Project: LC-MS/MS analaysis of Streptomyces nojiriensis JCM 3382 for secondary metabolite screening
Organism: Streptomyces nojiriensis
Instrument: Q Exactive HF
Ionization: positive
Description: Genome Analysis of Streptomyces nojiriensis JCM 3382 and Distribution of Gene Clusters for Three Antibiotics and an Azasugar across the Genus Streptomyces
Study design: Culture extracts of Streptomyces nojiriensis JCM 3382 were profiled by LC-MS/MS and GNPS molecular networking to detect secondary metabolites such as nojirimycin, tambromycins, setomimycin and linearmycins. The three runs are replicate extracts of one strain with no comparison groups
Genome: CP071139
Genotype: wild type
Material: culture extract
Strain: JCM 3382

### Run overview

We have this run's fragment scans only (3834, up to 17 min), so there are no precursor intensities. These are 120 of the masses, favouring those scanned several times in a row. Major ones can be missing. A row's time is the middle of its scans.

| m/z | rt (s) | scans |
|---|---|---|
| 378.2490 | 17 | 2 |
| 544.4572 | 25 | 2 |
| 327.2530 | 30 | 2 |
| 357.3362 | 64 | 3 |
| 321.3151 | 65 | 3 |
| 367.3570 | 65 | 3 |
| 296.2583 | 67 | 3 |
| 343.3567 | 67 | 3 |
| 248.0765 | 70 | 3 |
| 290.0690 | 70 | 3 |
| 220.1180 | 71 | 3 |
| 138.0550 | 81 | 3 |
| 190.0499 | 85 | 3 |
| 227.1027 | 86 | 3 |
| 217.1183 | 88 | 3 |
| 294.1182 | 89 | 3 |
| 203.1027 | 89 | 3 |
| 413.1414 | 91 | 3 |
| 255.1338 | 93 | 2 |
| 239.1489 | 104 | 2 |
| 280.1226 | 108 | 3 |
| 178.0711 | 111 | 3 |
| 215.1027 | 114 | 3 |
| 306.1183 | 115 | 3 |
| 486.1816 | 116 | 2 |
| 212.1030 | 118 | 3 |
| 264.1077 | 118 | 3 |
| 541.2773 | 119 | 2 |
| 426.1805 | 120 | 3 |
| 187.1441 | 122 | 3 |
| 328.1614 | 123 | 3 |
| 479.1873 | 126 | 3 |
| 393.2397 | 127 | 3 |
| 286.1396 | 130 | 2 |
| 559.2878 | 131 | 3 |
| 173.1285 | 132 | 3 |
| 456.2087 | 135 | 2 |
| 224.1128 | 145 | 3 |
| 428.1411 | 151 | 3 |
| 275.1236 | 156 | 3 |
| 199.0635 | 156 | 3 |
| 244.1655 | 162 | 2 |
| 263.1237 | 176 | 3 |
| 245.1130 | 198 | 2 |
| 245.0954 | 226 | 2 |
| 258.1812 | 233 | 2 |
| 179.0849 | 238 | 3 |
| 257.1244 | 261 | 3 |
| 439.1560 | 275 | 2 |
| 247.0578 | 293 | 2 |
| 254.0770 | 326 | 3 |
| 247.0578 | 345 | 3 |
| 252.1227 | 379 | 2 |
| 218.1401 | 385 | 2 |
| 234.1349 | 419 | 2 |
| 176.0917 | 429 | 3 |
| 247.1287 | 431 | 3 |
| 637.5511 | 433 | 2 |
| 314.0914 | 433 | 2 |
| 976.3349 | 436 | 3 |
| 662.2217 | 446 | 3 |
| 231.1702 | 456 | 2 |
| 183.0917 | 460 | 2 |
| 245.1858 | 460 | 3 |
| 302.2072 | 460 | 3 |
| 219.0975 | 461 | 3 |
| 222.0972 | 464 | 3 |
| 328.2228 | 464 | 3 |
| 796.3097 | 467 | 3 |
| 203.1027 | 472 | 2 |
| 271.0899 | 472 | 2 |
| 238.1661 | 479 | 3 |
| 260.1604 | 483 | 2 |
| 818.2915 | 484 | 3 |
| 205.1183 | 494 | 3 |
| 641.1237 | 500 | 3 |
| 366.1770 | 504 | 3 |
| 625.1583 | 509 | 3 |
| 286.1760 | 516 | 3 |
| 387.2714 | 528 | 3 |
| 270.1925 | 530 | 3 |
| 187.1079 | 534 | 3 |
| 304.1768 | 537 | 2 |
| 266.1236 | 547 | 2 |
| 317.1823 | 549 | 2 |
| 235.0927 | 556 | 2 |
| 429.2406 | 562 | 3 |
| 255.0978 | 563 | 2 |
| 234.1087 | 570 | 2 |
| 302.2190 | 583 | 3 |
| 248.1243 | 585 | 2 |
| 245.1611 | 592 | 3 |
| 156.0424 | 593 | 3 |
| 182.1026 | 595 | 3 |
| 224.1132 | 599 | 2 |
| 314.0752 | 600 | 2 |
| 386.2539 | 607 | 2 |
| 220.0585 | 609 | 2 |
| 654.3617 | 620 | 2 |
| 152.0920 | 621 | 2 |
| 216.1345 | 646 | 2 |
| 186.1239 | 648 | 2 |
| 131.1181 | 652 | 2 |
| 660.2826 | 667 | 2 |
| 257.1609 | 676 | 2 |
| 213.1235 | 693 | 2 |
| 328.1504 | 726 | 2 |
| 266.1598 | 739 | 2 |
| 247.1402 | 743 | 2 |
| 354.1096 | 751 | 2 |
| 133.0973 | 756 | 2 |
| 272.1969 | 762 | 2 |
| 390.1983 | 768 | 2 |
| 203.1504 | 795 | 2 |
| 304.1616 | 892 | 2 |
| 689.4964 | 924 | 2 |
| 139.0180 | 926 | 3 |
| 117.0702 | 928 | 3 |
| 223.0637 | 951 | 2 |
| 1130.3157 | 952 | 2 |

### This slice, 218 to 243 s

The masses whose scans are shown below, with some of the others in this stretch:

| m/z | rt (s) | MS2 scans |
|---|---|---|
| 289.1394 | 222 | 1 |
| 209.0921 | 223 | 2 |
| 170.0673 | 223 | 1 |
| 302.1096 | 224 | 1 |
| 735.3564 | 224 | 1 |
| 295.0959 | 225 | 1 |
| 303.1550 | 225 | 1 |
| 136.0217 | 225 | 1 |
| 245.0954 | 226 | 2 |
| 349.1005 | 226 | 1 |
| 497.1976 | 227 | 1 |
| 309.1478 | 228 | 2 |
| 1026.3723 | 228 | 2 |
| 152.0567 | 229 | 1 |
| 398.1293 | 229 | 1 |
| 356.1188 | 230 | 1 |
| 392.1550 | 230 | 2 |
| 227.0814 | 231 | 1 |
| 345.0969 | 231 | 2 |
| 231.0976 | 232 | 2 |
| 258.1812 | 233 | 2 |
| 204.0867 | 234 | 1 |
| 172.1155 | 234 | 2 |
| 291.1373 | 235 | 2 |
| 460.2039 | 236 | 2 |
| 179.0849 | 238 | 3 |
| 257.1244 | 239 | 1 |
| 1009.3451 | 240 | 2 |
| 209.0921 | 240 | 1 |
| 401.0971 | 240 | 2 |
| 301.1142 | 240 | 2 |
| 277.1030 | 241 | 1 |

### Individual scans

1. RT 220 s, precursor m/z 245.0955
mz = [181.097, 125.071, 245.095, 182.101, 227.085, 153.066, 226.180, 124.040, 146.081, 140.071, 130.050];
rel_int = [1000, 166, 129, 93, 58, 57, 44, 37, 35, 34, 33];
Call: [M+H]+ of C10H16N2O3S; a weak lead is Cyclo(L-Pro-OMet), C[S+]([O-])CCC1NC(=O)C2CCCN2C1=O or something close to it. Estimated probability 0.59.
Assigned peaks: 125.071 = C6H9N2O+; 153.066 = C7H9N2O2+ (loss of C3H8OS); 181.097 = C9H13N2O2+ (loss of CH4OS); 227.085 = C10H15N2O2S+ (loss of H2O); 245.095 = C10H17N2O3S+ precursor

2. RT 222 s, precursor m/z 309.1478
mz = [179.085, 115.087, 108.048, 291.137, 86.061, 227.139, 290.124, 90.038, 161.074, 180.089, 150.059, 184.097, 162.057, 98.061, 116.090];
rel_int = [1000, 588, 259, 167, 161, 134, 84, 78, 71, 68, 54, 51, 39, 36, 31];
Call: Likely formula C12H24N2O5S ([M+H]+, ion C12H25N2O5S+). Estimated probability 0.98.
Assigned peaks: 86.061 = C4H8NO+; 90.038 = C3H8NS+; 108.048 = C3H10NOS+; 115.087 = C5H11N2O+; 150.059 = C5H12NO2S+; 161.074 = C6H13N2OS+; 179.085 = C6H15N2O2S+; 184.097 = C9H14NO3+; 227.139 = C11H19N2O3+; 291.137 = C12H23N2O4S+ (loss of H2O)

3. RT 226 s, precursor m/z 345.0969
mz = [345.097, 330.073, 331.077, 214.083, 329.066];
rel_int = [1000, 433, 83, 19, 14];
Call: [M+H]+ of C18H16O7; probably Eupatilin, COc1ccc(-c2cc(=O)c3c(O)c(OC)c(O)cc3o2)cc1OC or a near isomer. Estimated probability 0.77.
Assigned peaks: 330.073 = C17H14O7+•; 345.097 = C18H17O7+ precursor
Structure candidates for C18H16O7 [M+H]+, most likely first: 0.25 Eupatilin, COc1ccc(-c2cc(=O)c3c(O)c(OC)c(O)cc3o2)cc1OC; 0.04 Cirsilineol, COc1cc(-c2cc(=O)c3c(O)c(OC)c(OC)cc3o2)ccc1O; 0.71 something else

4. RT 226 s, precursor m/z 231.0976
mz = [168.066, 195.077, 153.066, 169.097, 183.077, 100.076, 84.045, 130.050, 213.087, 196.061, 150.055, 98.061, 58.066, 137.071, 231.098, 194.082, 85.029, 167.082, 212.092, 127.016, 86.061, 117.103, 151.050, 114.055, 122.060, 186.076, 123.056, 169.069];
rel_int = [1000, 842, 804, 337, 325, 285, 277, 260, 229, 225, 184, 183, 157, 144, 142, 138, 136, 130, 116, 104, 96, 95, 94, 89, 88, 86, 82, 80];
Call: The ion is C9H15N2O5+. Estimated probability 0.99.
Assigned peaks: 58.066 = C3H8N+; 84.045 = C4H6NO+; 85.029 = C4H5O2+; 86.061 = C4H8NO+; 98.061 = C5H8NO+; 100.076 = C5H10NO+; 114.055 = C5H8NO2+; 117.103 = C5H13N2O+; 122.060 = C7H8NO+; 123.056 = C6H7N2O+; 130.050 = C5H8NO3+; 137.071 = C7H9N2O+ (loss of C2H6O4); 150.055 = C8H8NO2+; 151.050 = C7H7N2O2+; 153.066 = C7H9N2O2+ (loss of C2H6O3); 167.082 = C8H11N2O2+ (loss of CH2O2 + H2O); 168.066 = C8H10NO3+ (loss of CH5NO2); 169.097 = C8H13N2O2+ (loss of CH2O3); 183.077 = C8H11N2O3+ (loss of CH4O2); 186.076 = C8H12NO4+ (loss of CH3NO); 195.077 = C9H11N2O3+ (loss of 2 H2O); 196.061 = C9H10NO4+ (loss of H2O + NH3); 213.087 = C9H13N2O4+ (loss of H2O); 231.098 = C9H15N2O5+ precursor

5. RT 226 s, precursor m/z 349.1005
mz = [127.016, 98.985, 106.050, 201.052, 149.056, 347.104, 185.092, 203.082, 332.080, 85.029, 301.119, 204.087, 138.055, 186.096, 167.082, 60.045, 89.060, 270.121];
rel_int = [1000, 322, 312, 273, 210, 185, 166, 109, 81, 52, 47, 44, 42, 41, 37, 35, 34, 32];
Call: Formula candidates: C11H22KN2O8+ 0.31; C14H18N2NaO7+ 0.23; C9H22N2O10P+ 0.14. By mass alone: 106.050 C3H8NO3+.

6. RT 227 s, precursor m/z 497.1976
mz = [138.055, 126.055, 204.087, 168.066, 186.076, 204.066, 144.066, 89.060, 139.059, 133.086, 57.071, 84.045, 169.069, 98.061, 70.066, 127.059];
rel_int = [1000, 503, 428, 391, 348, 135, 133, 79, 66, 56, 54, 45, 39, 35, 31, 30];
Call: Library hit: (NAG)(NAM)-None; C19H32N2O13; [M+H]+; CC(=O)NC1C(OC2C(CO)OC(O)C(NC(C)=O)C2OC(C)C(=O)O)OC(CO)C(O)C1O.
Assigned peaks: 84.045 = C4H6NO+; 98.061 = C5H8NO+; 126.055 = C6H8NO2+; 138.055 = C7H8NO2+; 144.066 = C6H10NO3+; 168.066 = C8H10NO3+; 186.076 = C8H12NO4+; 204.087 = C8H14NO5+ HexNAc oxonium

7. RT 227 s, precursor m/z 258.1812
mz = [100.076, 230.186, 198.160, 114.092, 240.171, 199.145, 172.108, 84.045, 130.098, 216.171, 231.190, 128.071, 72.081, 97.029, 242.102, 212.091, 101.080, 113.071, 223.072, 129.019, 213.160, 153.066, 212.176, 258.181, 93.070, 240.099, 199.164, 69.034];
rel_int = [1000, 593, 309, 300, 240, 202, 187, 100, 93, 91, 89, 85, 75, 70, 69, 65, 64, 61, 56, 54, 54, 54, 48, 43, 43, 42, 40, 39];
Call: Likely formula C12H23N3O3 ([M+H]+, ion C12H24N3O3+). Estimated probability 0.93.
Assigned peaks: 72.081 = C4H10N+; 84.045 = C4H6NO+; 93.070 = C7H9+; 97.029 = C5H5O2+; 100.076 = C5H10NO+; 113.071 = C5H9N2O+; 114.092 = C6H12NO+; 128.071 = C6H10NO2+; 130.098 = C5H12N3O+; 172.108 = C7H14N3O2+ (loss of C5H10O); 198.160 = C10H20N3O+ (loss of C2H4O2); 199.145 = C10H19N2O2+ (loss of C2H5NO); 212.176 = C11H22N3O+ (loss of CH2O2); 213.160 = C11H21N2O2+ (loss of CH3NO); 216.171 = C10H22N3O2+ (loss of C2H2O); 230.186 = C11H24N3O2+ (loss of CO); 240.171 = C12H22N3O2+ (loss of H2O); 258.181 = C12H24N3O3+ precursor
Structure candidates for C12H23N3O3 [M+H]+, most likely first: 0.22 CC(=O)NCCCCN(C=O)CCCNC(C)=O (in silico); 0.78 something else

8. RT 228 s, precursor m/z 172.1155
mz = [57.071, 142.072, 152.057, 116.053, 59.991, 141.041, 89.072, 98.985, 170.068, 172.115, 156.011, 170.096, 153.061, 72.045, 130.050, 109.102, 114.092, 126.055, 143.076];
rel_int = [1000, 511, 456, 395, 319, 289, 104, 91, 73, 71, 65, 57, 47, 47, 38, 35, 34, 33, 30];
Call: Likely formula C9H17NS ([M+H]+, ion C9H18NS+). Estimated probability 0.92.
Assigned peaks: 57.071 = C4H9+; 59.991 = CH2NS+; 116.053 = C5H10NS+ (loss of C4H8); 172.115 = C9H18NS+ precursor
Structure candidates for C9H17NS [M+H]+, most likely first: 0.15 CC(C)CCCCCN=C=S (in silico); 0.09 1-isothiocyanato-2,4,4-trimethylpentane, CC(CN=C=S)CC(C)(C)C; 0.07 2-isothiocyanato-2,4,4-trimethylpentane, CC(C)(C)CC(C)(C)N=C=S; 0.69 something else

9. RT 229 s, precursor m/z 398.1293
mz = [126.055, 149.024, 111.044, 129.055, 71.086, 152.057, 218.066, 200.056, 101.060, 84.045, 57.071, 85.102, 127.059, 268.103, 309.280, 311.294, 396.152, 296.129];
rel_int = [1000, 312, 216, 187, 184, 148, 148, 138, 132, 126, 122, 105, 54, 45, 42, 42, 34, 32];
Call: Likely formula C14H23NO12 ([M+H]+, ion C14H24NO12+). Estimated probability 0.76.
Assigned peaks: 57.071 = C4H9+; 71.086 = C5H11+; 84.045 = C4H6NO+; 85.102 = C6H13+; 101.060 = C5H9O2+; 111.044 = C6H7O2+; 126.055 = C6H8NO2+; 129.055 = C6H9O3+; 149.024 = C8H5O3+; 200.056 = C8H10NO5+; 218.066 = C8H12NO6+; 268.103 = C9H18NO8+

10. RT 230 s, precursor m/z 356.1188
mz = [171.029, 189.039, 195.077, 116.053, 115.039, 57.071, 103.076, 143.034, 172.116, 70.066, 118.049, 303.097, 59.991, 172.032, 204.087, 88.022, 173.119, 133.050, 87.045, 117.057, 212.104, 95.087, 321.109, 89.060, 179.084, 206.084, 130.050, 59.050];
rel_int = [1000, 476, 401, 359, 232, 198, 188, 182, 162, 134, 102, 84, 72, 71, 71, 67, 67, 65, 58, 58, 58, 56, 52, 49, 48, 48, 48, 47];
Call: Likely formula C12H18O11 ([M+NH4]+, ion C12H22NO11+). Estimated probability 0.85.
Assigned peaks: 57.071 = C4H9+; 59.050 = C3H7O+; 87.045 = C4H7O2+; 89.060 = C4H9O2+; 95.087 = C7H11+; 103.076 = C5H11O2+; 115.039 = C5H7O3+; 133.050 = C5H9O4+; 143.034 = C6H7O4+; 171.029 = C7H7O5+; 189.039 = C7H9O6+; 204.087 = C8H14NO5+

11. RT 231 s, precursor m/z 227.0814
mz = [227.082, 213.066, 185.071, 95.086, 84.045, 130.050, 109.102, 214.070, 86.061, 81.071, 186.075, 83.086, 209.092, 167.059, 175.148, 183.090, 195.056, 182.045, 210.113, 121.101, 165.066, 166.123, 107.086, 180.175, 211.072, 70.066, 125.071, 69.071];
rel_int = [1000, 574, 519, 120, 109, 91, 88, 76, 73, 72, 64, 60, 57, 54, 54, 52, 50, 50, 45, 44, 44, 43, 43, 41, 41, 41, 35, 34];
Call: Likely formula C13H10N2O2 ([M+H]+, ion C13H11N2O2+). Estimated probability 0.97.
Assigned peaks: 84.045 = C4H6NO+; 185.071 = C11H9N2O+ (loss of C2H2O); 195.056 = C12H7N2O+ (loss of CH4O); 213.066 = C12H9N2O2+ (loss of CH2); 227.082 = C13H11N2O2+ precursor
Structure candidates for C13H10N2O2 [M+H]+, most likely first: 0.16 COC(=O)c1nccc2c1[nH]c1ccccc12; 0.09 COC(=O)c1cc2c3ccccc3nc-2c[nH]1 (in silico); 0.75 something else

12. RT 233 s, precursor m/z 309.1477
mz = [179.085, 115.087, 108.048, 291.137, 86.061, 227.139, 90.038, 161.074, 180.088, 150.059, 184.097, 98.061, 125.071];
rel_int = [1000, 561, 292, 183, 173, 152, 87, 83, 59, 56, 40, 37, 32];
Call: Likely formula C12H24N2O5S ([M+H]+, ion C12H25N2O5S+). Estimated probability 1.00. Class: Carboxylic acids and derivatives.
Assigned peaks: 86.061 = C4H8NO+; 90.038 = C3H8NS+; 108.048 = C3H10NOS+; 115.087 = C5H11N2O+; 150.059 = C5H12NO2S+; 161.074 = C6H13N2OS+; 179.085 = C6H15N2O2S+; 184.097 = C9H14NO3+; 227.139 = C11H19N2O3+; 291.137 = C12H23N2O4S+ (loss of H2O)

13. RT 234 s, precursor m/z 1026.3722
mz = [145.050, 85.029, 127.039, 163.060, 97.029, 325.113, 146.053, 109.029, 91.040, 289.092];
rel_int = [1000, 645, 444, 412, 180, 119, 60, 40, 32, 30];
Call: By mass alone: 127.039 C6H7O3+, 97.029 C5H5O2+, 85.029 C4H5O2+.

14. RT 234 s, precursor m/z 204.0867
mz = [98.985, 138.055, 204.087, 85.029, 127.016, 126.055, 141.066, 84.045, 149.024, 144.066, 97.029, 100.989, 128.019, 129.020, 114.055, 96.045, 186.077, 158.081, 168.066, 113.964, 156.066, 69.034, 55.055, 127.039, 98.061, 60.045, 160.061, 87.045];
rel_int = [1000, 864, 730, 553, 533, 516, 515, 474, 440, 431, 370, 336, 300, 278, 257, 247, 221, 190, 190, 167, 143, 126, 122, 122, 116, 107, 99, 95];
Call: The ion is C8H14NO5+. Estimated probability 1.00.
Assigned peaks: 55.055 = C4H7+; 60.045 = C2H6NO+; 69.034 = C4H5O+; 84.045 = C4H6NO+; 85.029 = C4H5O2+; 87.045 = C4H7O2+; 96.045 = C5H6NO+; 97.029 = C5H5O2+; 98.061 = C5H8NO+; 114.055 = C5H8NO2+ (loss of C3H6O3); 126.055 = C6H8NO2+ (loss of C2H6O3); 127.039 = C6H7O3+ (loss of C2H7NO2); 138.055 = C7H8NO2+; 144.066 = C6H10NO3+ (loss of C2H4O2); 156.066 = C7H10NO3+ (loss of CH4O2); 158.081 = C7H12NO3+ (loss of CH2O2); 160.061 = C6H10NO4+ (loss of C2H4O); 168.066 = C8H10NO3+ (loss of 2 H2O); 186.077 = C8H12NO4+ (loss of H2O); 204.087 = C8H14NO5+ precursor
Structure candidates, most likely first: 0.10 N-Acetyl-D-Mannosamine, CC(=O)NC(C=O)C(O)C(O)C(O)CO as [M+H-H2O]+; 0.08 CC1=NC2C(O1)OC(CO)C(O)C2O as [M+H]+; 0.07 N-acetylglucosamine, CC(=O)NC1C(O)OC(CO)C(O)C1O as [M+H-H2O]+; 0.03 OCC1OC2OCC=NC2C(O)C1O as [M+H]+; 0.72 something else

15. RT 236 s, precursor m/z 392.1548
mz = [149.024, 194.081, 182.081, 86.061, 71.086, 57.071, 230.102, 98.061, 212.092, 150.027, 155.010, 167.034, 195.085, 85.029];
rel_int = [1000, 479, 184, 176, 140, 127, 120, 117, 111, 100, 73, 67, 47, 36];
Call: Tentative composition C16H26NO10+. Estimated probability 0.76.
Assigned peaks: 57.071 = C4H9+; 71.086 = C5H11+; 86.061 = C4H8NO+; 98.061 = C5H8NO+; 149.024 = C8H5O3+; 167.034 = C8H7O4+; 182.081 = C9H12NO3+; 194.081 = C10H12NO3+; 212.092 = C10H14NO4+; 230.102 = C10H16NO5+

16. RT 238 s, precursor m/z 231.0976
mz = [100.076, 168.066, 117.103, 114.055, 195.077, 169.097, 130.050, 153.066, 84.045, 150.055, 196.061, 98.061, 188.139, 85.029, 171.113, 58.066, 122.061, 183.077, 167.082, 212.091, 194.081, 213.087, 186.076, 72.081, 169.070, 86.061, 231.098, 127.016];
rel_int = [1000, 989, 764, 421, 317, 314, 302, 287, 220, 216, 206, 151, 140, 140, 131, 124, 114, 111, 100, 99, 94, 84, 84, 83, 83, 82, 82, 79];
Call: Likely formula C9H14N2O5 ([M+H]+, ion C9H15N2O5+). Estimated probability 0.80.
Assigned peaks: 58.066 = C3H8N+; 72.081 = C4H10N+; 84.045 = C4H6NO+; 85.029 = C4H5O2+; 86.061 = C4H8NO+; 98.061 = C5H8NO+; 100.076 = C5H10NO+; 114.055 = C5H8NO2+; 117.103 = C5H13N2O+; 122.061 = C7H8NO+; 130.050 = C5H8NO3+; 150.055 = C8H8NO2+; 153.066 = C7H9N2O2+ (loss of C2H6O3); 167.082 = C8H11N2O2+ (loss of CH2O2 + H2O); 168.066 = C8H10NO3+ (loss of CH5NO2); 169.097 = C8H13N2O2+ (loss of CH2O3); 183.077 = C8H11N2O3+ (loss of CH4O2); 186.076 = C8H12NO4+ (loss of CH3NO); 195.077 = C9H11N2O3+ (loss of 2 H2O); 196.061 = C9H10NO4+ (loss of H2O + NH3); 213.087 = C9H13N2O4+ (loss of H2O); 231.098 = C9H15N2O5+ precursor

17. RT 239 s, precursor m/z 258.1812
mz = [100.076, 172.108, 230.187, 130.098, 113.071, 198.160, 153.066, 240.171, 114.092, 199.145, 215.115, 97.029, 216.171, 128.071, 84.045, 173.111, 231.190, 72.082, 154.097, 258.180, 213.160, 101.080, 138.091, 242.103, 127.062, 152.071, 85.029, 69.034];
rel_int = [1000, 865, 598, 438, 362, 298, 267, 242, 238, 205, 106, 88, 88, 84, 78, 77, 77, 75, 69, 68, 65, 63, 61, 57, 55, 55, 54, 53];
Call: Likely formula C12H23N3O3 ([M+H]+, ion C12H24N3O3+). Estimated probability 0.86.
Assigned peaks: 69.034 = C4H5O+; 72.082 = C4H10N+; 84.045 = C4H6NO+; 85.029 = C4H5O2+; 97.029 = C5H5O2+; 100.076 = C5H10NO+; 113.071 = C5H9N2O+; 114.092 = C6H12NO+; 128.071 = C6H10NO2+; 130.098 = C5H12N3O+; 138.091 = C8H12NO+; 154.097 = C7H12N3O+; 172.108 = C7H14N3O2+ (loss of C5H10O); 198.160 = C10H20N3O+ (loss of C2H4O2); 199.145 = C10H19N2O2+ (loss of C2H5NO); 213.160 = C11H21N2O2+ (loss of CH3NO); 216.171 = C10H22N3O2+ (loss of C2H2O); 230.187 = C11H24N3O2+ (loss of CO); 240.171 = C12H22N3O2+ (loss of H2O); 258.180 = C12H24N3O3+ precursor
Structure candidates for C12H23N3O3 [M+H]+, most likely first: 0.07 CC(=O)NCCCCN(C=O)CCCNC(C)=O (in silico); 0.05 CC(=O)NCCCCNCCCNC(=O)C(C)=O (in silico); 0.88 something else

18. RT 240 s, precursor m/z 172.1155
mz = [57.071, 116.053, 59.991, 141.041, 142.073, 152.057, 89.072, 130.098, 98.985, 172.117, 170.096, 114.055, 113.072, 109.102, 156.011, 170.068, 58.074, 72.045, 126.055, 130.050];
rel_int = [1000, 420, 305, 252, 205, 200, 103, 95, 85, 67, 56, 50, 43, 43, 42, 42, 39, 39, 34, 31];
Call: Tentative composition C9H18NS+. This spectrum alone may not be enough to confirm it. Estimated probability 0.84.
Assigned peaks: 57.071 = C4H9+; 59.991 = CH2NS+; 109.102 = C8H13+ (loss of CH5NS); 116.053 = C5H10NS+ (loss of C4H8); 172.117 = C9H18NS+ precursor
Structure candidates for C9H17NS [M+H]+, most likely first: 0.11 CC(C)CCCCCN=C=S (in silico); 0.07 1-isothiocyanato-2,4,4-trimethylpentane, CC(CN=C=S)CC(C)(C)C; 0.05 2-isothiocyanato-2,4,4-trimethylpentane, CC(C)(C)CC(C)(C)N=C=S; 0.77 something else

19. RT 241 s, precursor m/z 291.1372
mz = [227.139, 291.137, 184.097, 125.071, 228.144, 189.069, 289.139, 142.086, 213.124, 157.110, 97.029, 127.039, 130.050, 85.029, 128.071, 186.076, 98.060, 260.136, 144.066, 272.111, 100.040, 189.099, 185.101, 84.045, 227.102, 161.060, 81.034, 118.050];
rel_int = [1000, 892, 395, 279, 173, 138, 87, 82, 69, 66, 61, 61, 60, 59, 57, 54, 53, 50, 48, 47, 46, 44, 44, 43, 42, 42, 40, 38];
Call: Tentative composition C12H23N2O4S+. Estimated probability 0.65.
Assigned peaks: 84.045 = C4H6NO+; 85.029 = C4H5O2+; 97.029 = C5H5O2+; 98.060 = C5H8NO+; 100.040 = C4H6NO2+; 125.071 = C6H9N2O+; 127.039 = C6H7O3+; 128.071 = C6H10NO2+; 130.050 = C5H8NO3+; 142.086 = C7H12NO2+; 144.066 = C6H10NO3+; 161.060 = C10H9O2+; 184.097 = C9H14NO3+; 186.076 = C8H12NO4+; 189.069 = C7H13N2O2S+; 213.124 = C10H17N2O3+ (loss of C2H6OS); 227.102 = C10H15N2O4+; 227.139 = C11H19N2O3+ (loss of CH4OS); 291.137 = C12H23N2O4S+ precursor

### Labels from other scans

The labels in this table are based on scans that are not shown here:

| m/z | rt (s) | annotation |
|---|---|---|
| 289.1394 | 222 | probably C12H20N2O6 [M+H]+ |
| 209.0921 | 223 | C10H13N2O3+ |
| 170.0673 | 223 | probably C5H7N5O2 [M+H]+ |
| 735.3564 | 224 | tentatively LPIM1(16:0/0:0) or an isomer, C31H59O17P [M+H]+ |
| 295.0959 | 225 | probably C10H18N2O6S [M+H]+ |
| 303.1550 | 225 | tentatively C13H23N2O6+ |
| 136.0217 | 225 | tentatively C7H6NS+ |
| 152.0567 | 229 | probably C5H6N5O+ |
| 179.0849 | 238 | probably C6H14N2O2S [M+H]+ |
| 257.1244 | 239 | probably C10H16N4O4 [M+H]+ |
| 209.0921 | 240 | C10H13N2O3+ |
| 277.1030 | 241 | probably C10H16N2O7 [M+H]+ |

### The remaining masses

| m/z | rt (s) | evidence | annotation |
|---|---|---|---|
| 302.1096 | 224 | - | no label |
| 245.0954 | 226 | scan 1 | tentatively Cyclo(L-Pro-OMet) or an isomer, C10H16N2O3S [M+H]+ |
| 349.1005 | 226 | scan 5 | no label |
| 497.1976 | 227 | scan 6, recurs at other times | putatively (NAG)(NAM)-None, C19H32N2O13 [M+H]+ (perhaps background, or a peak's tail) |
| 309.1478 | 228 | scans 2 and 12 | probably C12H24N2O5S [M+H]+ |
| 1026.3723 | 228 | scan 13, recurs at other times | no label (perhaps background, or a peak's tail) |
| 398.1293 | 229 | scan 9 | probably C14H23NO12 [M+H]+ |
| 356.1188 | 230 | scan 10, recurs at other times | probably C12H18O11 [M+NH4]+ (perhaps background, or a peak's tail) |
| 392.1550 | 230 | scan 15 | tentatively C16H26NO10+ |
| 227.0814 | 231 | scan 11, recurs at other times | probably C13H10N2O2 [M+H]+ (perhaps background, or a peak's tail) |
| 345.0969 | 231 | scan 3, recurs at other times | likely Eupatilin or an isomer, C18H16O7 [M+H]+ (perhaps background, or a peak's tail) |
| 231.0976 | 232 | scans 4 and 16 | probably C9H14N2O5 [M+H]+ |
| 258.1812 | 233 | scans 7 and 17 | probably C12H23N3O3 [M+H]+ |
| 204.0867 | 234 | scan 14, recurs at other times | C8H14NO5+ (perhaps background, or a peak's tail) |
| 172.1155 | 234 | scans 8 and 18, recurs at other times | probably C9H17NS [M+H]+ (perhaps background, or a peak's tail) |
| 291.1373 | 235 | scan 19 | tentatively C12H23N2O4S+ |
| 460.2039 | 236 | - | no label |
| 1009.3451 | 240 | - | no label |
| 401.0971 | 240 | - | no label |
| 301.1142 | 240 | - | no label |